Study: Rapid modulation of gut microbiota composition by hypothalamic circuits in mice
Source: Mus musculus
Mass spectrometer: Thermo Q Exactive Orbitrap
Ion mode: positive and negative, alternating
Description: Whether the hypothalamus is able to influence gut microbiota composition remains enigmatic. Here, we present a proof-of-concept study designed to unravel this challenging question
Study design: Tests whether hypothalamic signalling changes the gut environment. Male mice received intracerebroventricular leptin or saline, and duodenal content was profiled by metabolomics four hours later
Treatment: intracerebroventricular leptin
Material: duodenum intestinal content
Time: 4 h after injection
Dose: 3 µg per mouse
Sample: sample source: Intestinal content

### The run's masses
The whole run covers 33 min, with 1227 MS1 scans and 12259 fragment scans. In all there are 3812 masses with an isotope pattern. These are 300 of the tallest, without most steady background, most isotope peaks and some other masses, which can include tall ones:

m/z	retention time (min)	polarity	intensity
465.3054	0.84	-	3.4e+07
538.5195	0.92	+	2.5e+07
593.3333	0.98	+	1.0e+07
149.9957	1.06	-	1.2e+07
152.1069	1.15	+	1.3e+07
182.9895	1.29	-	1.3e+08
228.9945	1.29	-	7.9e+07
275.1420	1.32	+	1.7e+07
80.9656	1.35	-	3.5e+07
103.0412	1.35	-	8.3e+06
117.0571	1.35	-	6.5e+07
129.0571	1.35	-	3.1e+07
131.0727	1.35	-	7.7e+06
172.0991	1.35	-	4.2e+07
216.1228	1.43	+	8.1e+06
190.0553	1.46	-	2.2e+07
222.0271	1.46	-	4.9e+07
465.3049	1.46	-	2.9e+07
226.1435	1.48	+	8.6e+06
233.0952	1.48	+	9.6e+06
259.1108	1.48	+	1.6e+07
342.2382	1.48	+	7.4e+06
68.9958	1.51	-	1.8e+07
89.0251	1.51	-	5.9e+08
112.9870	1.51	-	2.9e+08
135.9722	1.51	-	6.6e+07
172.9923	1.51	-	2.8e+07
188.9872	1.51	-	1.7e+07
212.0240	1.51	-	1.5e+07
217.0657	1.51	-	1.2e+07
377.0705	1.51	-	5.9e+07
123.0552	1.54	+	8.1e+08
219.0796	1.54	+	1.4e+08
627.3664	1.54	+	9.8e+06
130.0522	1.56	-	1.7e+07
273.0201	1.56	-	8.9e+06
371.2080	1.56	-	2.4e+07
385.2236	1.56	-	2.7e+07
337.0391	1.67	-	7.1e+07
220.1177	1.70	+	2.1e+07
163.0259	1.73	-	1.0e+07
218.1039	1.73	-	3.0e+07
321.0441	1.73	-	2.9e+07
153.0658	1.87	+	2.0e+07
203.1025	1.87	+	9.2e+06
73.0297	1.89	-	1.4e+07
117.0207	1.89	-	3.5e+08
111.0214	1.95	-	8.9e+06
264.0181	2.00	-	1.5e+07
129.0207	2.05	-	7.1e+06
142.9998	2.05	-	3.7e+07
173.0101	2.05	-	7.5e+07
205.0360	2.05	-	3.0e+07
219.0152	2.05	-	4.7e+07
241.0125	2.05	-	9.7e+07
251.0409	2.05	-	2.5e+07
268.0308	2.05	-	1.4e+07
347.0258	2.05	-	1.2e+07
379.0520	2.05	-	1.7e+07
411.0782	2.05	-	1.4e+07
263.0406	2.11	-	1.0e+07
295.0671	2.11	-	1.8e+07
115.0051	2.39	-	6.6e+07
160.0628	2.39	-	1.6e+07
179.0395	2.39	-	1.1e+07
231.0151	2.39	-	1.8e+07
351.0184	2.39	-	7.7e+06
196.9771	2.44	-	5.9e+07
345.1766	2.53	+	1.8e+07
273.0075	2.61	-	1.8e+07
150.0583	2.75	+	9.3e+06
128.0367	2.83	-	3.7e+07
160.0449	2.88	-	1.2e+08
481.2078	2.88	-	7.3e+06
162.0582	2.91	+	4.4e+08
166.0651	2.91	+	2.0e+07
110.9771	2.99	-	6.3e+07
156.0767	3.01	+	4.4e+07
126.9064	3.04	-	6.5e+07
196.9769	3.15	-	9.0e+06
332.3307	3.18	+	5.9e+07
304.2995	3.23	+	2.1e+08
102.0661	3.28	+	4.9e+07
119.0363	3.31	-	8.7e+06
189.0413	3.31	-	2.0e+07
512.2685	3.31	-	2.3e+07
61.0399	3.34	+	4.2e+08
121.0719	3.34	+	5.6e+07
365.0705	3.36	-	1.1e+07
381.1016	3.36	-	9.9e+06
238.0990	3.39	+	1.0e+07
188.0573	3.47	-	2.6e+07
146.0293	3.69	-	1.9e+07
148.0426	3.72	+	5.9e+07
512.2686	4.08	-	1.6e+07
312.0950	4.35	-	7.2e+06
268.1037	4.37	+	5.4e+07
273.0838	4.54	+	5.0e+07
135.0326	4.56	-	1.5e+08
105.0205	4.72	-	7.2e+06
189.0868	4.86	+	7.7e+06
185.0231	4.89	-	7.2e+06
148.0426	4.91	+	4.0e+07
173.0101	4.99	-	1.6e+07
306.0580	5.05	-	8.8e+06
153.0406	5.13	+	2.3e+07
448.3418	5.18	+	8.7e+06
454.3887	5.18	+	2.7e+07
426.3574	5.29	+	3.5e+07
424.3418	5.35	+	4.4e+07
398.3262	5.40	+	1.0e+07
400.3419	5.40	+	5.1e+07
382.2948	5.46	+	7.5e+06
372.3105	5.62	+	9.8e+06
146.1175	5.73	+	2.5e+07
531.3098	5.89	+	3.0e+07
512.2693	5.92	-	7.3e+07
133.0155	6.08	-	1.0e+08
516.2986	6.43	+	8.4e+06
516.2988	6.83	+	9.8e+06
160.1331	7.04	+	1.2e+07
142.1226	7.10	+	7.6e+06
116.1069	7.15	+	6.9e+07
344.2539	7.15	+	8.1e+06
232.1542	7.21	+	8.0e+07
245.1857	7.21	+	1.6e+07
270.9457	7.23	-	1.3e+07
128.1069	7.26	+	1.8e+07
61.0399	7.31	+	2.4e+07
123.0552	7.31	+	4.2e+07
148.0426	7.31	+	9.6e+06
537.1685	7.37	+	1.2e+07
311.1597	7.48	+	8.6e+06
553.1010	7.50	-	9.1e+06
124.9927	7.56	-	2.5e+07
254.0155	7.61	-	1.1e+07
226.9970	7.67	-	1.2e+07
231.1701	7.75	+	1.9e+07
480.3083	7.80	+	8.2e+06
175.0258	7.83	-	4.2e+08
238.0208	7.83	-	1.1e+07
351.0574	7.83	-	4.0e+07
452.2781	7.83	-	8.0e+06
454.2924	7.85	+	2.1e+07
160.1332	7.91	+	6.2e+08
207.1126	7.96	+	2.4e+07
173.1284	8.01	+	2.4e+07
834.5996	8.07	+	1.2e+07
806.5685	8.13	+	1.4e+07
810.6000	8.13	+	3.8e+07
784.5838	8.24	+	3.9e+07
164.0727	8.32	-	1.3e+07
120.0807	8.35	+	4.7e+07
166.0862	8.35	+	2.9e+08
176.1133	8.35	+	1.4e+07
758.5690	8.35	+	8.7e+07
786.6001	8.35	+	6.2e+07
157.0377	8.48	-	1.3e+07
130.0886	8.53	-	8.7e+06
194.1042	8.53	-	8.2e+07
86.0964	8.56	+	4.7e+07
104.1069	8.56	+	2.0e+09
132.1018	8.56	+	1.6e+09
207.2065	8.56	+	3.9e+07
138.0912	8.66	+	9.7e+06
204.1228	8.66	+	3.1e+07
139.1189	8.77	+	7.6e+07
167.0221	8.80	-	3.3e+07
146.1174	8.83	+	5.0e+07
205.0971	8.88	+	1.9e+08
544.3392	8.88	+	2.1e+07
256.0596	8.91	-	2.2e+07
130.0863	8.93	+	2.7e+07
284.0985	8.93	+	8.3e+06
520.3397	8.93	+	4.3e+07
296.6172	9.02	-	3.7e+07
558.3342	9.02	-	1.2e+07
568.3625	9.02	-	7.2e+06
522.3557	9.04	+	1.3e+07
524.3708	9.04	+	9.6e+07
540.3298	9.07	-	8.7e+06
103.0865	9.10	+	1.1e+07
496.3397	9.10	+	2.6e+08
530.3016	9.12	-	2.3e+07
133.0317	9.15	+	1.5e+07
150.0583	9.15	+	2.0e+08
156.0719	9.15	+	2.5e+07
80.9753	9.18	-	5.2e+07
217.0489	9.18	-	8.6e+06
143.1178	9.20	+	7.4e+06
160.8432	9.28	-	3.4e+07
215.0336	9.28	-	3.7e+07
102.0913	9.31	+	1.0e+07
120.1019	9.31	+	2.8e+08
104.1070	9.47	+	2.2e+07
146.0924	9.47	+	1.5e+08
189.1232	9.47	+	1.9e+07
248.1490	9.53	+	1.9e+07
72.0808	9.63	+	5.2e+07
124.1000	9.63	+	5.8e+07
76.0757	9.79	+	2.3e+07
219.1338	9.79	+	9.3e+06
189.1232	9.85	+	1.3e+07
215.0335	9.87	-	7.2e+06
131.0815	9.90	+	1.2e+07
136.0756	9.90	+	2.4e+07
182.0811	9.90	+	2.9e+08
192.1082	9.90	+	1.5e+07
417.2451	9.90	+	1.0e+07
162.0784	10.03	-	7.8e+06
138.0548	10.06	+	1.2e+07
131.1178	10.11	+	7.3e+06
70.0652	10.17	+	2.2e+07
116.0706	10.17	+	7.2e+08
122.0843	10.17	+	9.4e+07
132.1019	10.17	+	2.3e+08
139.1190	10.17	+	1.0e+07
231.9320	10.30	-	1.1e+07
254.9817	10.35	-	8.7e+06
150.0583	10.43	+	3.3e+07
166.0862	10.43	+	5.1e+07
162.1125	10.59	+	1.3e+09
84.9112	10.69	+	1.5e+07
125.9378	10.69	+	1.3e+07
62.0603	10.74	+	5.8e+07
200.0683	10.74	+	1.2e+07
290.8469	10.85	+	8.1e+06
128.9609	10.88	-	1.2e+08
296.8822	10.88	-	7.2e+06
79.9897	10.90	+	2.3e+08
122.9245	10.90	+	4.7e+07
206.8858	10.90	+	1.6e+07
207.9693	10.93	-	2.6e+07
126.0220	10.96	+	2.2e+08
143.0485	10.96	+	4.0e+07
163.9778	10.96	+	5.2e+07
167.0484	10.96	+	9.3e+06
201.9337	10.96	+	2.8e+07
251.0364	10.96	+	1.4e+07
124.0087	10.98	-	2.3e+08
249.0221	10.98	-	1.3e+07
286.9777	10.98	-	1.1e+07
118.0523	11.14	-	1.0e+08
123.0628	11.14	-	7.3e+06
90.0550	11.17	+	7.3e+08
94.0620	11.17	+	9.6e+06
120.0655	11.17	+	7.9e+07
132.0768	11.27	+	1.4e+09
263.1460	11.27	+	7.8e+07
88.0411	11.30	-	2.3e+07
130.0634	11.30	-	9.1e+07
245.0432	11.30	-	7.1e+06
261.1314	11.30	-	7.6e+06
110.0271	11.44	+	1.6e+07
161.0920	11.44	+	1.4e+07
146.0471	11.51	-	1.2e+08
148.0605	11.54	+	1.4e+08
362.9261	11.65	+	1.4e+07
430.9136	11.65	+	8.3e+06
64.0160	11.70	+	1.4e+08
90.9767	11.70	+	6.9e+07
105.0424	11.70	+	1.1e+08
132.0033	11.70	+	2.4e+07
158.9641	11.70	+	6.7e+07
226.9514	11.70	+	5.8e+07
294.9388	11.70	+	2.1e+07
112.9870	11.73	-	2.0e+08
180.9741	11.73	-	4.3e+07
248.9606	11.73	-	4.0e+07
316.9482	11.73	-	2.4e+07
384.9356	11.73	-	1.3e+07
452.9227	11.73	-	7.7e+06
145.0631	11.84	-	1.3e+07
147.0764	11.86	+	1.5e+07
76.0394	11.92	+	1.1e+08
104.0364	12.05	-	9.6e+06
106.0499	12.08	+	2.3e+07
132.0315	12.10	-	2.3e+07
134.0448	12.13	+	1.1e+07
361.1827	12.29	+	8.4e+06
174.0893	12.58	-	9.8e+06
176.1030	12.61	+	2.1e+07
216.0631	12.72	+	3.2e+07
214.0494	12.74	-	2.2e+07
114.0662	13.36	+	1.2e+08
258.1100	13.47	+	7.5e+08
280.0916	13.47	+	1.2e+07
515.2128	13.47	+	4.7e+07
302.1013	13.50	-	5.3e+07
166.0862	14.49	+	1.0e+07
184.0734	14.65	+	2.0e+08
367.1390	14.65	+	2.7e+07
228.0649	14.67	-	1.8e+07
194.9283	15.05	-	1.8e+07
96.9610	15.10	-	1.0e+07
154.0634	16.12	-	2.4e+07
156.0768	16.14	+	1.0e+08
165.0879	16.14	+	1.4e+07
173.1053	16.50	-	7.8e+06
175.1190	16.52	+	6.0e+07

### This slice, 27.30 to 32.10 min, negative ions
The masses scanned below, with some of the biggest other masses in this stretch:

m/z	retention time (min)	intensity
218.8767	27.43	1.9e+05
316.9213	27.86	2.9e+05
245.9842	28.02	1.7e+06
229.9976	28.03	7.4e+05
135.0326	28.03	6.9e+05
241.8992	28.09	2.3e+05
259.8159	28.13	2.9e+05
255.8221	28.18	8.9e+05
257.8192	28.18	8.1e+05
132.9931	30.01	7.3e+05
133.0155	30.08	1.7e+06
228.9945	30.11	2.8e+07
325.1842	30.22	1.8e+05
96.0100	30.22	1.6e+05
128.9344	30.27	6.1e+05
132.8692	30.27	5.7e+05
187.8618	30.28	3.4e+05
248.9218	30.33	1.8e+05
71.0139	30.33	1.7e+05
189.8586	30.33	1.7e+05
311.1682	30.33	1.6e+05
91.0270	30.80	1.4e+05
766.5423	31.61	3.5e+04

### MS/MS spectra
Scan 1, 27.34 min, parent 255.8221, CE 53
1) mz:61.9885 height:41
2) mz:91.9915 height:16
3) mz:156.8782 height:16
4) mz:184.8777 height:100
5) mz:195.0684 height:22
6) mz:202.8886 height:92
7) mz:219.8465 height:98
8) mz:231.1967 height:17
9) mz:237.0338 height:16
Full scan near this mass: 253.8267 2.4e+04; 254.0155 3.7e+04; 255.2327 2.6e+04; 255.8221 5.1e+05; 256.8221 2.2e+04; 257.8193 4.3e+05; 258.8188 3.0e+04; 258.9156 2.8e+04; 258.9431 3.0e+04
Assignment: Likely inorganic or metal-containing ion. Confidence 0.80.

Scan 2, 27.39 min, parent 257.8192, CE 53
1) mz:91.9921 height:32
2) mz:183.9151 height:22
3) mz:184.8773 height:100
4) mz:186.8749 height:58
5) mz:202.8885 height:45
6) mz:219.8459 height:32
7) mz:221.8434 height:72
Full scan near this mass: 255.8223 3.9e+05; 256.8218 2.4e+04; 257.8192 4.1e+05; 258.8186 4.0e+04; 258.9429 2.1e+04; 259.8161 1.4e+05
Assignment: Likely inorganic or metal-containing ion. Confidence 0.80.

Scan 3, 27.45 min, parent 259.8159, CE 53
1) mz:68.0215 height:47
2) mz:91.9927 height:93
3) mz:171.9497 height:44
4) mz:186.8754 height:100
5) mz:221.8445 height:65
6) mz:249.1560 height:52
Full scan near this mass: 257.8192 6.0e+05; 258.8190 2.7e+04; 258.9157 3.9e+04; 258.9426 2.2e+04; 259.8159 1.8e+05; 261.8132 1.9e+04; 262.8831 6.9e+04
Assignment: Likely inorganic or metal-containing ion. This scan alone may not settle the call. Confidence 0.78.

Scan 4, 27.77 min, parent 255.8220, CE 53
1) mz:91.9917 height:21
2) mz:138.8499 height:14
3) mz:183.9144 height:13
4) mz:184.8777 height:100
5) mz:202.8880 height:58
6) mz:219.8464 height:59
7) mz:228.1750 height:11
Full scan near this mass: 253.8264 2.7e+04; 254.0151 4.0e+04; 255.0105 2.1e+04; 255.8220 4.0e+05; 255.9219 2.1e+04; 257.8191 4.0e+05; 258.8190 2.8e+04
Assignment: Likely inorganic or metal-containing ion. Confidence 0.80.

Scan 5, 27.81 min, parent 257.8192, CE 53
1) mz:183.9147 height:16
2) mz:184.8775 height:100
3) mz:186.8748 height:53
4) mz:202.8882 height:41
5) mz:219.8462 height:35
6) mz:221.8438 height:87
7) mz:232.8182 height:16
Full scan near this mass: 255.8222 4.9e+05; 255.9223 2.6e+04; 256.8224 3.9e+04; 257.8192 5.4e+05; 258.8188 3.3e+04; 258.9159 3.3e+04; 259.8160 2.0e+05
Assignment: Likely inorganic or metal-containing ion. Confidence 0.80.

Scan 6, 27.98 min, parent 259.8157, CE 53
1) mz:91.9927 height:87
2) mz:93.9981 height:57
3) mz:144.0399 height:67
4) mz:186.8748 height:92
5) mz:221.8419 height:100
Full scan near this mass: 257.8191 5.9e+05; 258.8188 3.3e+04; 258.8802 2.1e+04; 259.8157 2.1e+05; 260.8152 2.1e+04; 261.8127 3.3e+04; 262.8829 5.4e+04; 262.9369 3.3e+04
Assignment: Likely inorganic or metal-containing ion. This scan alone may not settle the call. Confidence 0.78.

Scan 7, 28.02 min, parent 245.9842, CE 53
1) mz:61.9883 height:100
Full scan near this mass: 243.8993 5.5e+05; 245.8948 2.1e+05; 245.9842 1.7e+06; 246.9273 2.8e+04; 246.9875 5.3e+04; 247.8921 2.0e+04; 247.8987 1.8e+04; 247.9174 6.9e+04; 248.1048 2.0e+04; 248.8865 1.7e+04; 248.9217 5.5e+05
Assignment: Candidate ion formulas, none certain: C4H9NO7PS- 0.25. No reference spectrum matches.

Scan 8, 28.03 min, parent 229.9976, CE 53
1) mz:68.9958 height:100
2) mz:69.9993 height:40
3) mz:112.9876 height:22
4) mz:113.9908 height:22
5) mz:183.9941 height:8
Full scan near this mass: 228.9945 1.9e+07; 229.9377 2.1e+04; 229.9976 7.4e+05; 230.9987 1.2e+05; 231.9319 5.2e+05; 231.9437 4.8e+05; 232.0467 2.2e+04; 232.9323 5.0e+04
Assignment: Tentative composition C4H3F6O4-. The selected precursor is its M+1 isotope peak. Confidence 0.90.

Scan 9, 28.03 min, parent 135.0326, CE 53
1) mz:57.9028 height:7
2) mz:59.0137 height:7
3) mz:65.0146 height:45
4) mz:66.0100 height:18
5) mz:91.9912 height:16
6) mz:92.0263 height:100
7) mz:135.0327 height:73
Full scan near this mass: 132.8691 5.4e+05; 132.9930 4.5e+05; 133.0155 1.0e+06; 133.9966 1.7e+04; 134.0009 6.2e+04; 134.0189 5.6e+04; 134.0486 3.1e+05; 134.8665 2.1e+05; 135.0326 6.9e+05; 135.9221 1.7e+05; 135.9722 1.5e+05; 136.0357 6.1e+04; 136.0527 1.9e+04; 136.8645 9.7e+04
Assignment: Mass differences fit HNCO to 92.0263. No confident formula. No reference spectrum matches.

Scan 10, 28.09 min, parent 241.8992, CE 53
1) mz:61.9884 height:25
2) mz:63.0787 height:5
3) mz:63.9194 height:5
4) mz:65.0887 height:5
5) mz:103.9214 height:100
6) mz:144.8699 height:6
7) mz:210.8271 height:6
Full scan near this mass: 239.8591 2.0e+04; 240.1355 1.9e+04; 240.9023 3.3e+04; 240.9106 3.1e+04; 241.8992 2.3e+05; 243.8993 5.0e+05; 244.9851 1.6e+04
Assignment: Likely inorganic or metal-containing ion. This scan alone may not settle the call. Confidence 0.78.

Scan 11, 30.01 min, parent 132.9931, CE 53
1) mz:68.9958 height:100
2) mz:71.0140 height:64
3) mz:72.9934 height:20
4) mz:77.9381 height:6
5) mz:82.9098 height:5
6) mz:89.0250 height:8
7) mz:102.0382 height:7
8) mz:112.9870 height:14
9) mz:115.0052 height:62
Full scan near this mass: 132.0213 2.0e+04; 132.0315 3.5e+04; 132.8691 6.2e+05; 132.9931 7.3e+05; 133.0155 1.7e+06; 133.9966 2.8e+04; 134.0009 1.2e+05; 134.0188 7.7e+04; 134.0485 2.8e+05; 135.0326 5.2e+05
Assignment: Small ions: 71.0140 C3H3O2-. No confident formula. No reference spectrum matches. The spectrum may be mixed.

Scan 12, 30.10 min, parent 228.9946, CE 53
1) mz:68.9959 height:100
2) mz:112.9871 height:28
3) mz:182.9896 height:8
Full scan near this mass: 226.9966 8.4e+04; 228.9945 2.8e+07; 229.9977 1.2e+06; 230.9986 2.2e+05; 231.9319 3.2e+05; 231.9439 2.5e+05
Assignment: Tentative composition C4H3F6O4-. Confidence 0.84.
Peak formulas, by exact mass:
68.9959 = CF3-
182.9896 = C3HF6O2- (CH2O2 lost)

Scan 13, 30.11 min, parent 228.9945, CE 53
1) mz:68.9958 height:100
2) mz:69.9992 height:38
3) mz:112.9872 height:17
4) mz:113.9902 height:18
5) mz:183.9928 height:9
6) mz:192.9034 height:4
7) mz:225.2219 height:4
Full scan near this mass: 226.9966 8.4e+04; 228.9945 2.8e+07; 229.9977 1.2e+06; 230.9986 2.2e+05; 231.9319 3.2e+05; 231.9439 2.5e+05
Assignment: Ion formula C4H3F6O4-; adduct and structure open. Confidence 0.96. Class: Organooxygen compounds. This scan alone may not settle the call.
Peak formulas, by exact mass:
68.9958 = CF3-

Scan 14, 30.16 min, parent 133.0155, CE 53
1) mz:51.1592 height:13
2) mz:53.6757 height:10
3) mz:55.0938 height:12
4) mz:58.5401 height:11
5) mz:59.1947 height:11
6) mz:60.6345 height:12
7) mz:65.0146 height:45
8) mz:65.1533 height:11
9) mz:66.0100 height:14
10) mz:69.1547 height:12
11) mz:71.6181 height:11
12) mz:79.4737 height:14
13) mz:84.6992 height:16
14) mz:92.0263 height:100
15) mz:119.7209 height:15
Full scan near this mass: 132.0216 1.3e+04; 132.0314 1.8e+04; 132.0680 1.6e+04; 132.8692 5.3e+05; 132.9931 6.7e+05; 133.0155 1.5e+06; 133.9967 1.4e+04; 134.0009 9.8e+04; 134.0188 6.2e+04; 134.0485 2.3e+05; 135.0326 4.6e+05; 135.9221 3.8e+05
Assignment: Tentative composition C5HN4O-. Some main peaks are unassigned, so the spectrum may be mixed.

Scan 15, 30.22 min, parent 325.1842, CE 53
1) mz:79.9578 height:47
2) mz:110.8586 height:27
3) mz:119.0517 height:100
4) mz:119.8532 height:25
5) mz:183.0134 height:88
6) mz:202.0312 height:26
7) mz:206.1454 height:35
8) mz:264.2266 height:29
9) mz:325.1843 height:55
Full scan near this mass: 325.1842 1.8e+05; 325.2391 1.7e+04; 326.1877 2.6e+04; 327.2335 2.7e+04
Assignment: Ion formula C18H29O3S-; adduct and structure open. This scan alone may not settle the call.

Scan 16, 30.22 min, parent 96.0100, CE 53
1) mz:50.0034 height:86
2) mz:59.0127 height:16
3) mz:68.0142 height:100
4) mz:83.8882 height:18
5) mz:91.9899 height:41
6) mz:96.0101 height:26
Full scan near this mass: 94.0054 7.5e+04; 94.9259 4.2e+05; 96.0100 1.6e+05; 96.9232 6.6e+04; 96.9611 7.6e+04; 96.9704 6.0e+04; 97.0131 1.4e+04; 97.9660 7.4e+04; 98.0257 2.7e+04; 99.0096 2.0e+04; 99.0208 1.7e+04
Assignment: Mass differences fit CO to 68.0142, CH2O2 to 50.0034. Small ions: 68.0142 C3H2NO-. No confident formula. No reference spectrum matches.

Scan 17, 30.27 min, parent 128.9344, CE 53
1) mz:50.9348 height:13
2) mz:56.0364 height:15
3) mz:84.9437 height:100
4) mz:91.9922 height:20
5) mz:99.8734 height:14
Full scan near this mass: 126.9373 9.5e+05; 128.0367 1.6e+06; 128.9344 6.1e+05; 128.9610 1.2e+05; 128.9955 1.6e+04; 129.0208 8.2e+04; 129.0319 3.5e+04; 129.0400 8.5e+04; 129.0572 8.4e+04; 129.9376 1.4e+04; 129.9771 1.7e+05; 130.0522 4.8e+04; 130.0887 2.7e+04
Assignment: Likely inorganic or metal-containing ion. Confidence 0.65.

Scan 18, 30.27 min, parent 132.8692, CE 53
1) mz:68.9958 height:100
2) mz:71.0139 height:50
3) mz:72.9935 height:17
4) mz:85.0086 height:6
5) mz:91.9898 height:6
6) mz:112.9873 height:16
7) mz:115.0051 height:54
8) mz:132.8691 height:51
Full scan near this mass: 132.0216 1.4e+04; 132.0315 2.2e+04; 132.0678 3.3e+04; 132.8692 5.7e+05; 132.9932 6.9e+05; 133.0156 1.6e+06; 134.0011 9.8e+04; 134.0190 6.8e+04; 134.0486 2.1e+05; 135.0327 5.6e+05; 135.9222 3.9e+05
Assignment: No confident formula. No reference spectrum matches. The spectrum may be mixed.

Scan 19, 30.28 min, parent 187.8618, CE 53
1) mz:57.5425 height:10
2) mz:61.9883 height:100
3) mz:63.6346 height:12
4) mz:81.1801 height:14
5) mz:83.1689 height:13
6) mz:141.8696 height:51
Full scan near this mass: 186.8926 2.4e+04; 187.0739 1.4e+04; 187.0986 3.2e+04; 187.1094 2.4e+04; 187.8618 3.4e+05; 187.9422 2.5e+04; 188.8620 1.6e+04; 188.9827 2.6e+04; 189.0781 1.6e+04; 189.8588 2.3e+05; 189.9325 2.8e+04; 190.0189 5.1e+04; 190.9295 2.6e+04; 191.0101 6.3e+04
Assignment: Likely inorganic or metal-containing ion. Confidence 0.80.

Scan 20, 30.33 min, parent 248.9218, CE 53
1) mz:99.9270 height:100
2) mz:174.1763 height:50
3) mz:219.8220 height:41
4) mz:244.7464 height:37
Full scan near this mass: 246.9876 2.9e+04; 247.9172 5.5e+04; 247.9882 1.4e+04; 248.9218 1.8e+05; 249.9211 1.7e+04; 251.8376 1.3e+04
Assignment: Likely inorganic or metal-containing ion. Confidence 0.65.

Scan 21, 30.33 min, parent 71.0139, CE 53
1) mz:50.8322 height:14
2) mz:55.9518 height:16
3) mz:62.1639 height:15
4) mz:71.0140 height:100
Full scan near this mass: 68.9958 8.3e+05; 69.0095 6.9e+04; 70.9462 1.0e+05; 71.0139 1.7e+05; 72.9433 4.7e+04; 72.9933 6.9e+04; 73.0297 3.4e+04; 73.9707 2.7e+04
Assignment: Ion formula C3H3O2-; adduct and structure open. This scan alone may not settle the call.

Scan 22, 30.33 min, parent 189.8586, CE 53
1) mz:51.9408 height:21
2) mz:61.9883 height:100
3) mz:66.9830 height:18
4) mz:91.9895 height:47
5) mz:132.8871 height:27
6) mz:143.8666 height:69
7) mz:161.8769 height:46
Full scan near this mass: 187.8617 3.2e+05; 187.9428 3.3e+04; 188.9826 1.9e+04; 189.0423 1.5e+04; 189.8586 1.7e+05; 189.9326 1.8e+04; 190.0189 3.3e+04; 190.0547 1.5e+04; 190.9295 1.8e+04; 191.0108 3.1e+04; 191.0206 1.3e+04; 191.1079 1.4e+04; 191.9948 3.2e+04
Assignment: Likely inorganic or metal-containing ion. This scan alone may not settle the call. Confidence 0.78.

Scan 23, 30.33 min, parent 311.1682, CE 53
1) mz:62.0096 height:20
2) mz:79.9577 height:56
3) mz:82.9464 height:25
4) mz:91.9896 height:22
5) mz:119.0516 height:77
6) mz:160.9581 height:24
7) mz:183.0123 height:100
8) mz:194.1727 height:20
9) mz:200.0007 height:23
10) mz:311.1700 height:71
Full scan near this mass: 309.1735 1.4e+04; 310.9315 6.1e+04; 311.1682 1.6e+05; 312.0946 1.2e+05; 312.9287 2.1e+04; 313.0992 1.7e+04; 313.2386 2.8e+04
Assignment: Ion formula C17H27O3S-; adduct and structure open. This scan alone may not settle the call.

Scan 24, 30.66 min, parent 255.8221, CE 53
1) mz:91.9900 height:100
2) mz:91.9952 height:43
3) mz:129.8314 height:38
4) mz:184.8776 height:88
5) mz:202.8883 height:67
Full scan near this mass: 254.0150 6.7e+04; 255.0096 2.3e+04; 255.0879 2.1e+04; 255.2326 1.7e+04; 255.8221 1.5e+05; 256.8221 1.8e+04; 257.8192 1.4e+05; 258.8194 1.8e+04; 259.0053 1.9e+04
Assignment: Likely inorganic or metal-containing ion. This scan alone may not settle the call. Confidence 0.78.

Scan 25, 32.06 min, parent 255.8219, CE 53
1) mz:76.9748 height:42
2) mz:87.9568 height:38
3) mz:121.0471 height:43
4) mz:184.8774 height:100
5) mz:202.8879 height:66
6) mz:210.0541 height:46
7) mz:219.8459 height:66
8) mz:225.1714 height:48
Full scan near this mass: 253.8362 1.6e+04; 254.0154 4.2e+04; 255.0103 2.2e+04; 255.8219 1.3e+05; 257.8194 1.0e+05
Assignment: Likely inorganic or metal-containing ion. Confidence 0.65.

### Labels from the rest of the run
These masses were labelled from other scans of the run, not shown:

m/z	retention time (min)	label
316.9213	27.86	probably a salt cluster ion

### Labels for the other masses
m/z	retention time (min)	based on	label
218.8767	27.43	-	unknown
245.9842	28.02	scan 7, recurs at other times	unknown (perhaps background, or a peak's tail)
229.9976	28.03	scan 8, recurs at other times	perhaps an isotope peak of C4H3F6O4- (perhaps background, or a peak's tail)
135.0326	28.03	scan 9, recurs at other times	unknown (perhaps background, or a peak's tail)
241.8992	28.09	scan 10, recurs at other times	probably an inorganic or metal-containing ion (perhaps background, or a peak's tail)
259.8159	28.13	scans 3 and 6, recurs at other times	probably an inorganic or metal-containing ion (perhaps background, or a peak's tail)
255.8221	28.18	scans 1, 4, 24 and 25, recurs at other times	probably an inorganic or metal-containing ion (perhaps background, or a peak's tail)
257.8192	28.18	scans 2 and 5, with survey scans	probably an isotope peak of 255.8221
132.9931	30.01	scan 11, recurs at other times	unknown (perhaps background, or a peak's tail)
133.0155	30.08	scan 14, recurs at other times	tentatively C5HN4O- (the spectrum may be mixed) (perhaps background, or a peak's tail)
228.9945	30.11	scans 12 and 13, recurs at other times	tentatively C4H3F6O4- (perhaps background, or a peak's tail)
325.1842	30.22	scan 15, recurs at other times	probably C18H29O3S- (perhaps background, or a peak's tail)
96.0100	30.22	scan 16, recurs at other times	unknown (perhaps background, or a peak's tail)
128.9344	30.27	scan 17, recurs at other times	probably an inorganic or metal-containing ion (perhaps background, or a peak's tail)
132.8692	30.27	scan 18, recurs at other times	unknown (perhaps background, or a peak's tail)
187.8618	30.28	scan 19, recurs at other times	probably an inorganic or metal-containing ion (perhaps background, or a peak's tail)
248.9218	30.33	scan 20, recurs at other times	probably an inorganic or metal-containing ion (perhaps background, or a peak's tail)
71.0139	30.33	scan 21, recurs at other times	probably C3H3O2- (perhaps background, or a peak's tail)
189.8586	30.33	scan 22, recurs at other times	probably an inorganic or metal-containing ion (perhaps background, or a peak's tail)
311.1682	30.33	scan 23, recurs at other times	probably C17H27O3S- (perhaps background, or a peak's tail)
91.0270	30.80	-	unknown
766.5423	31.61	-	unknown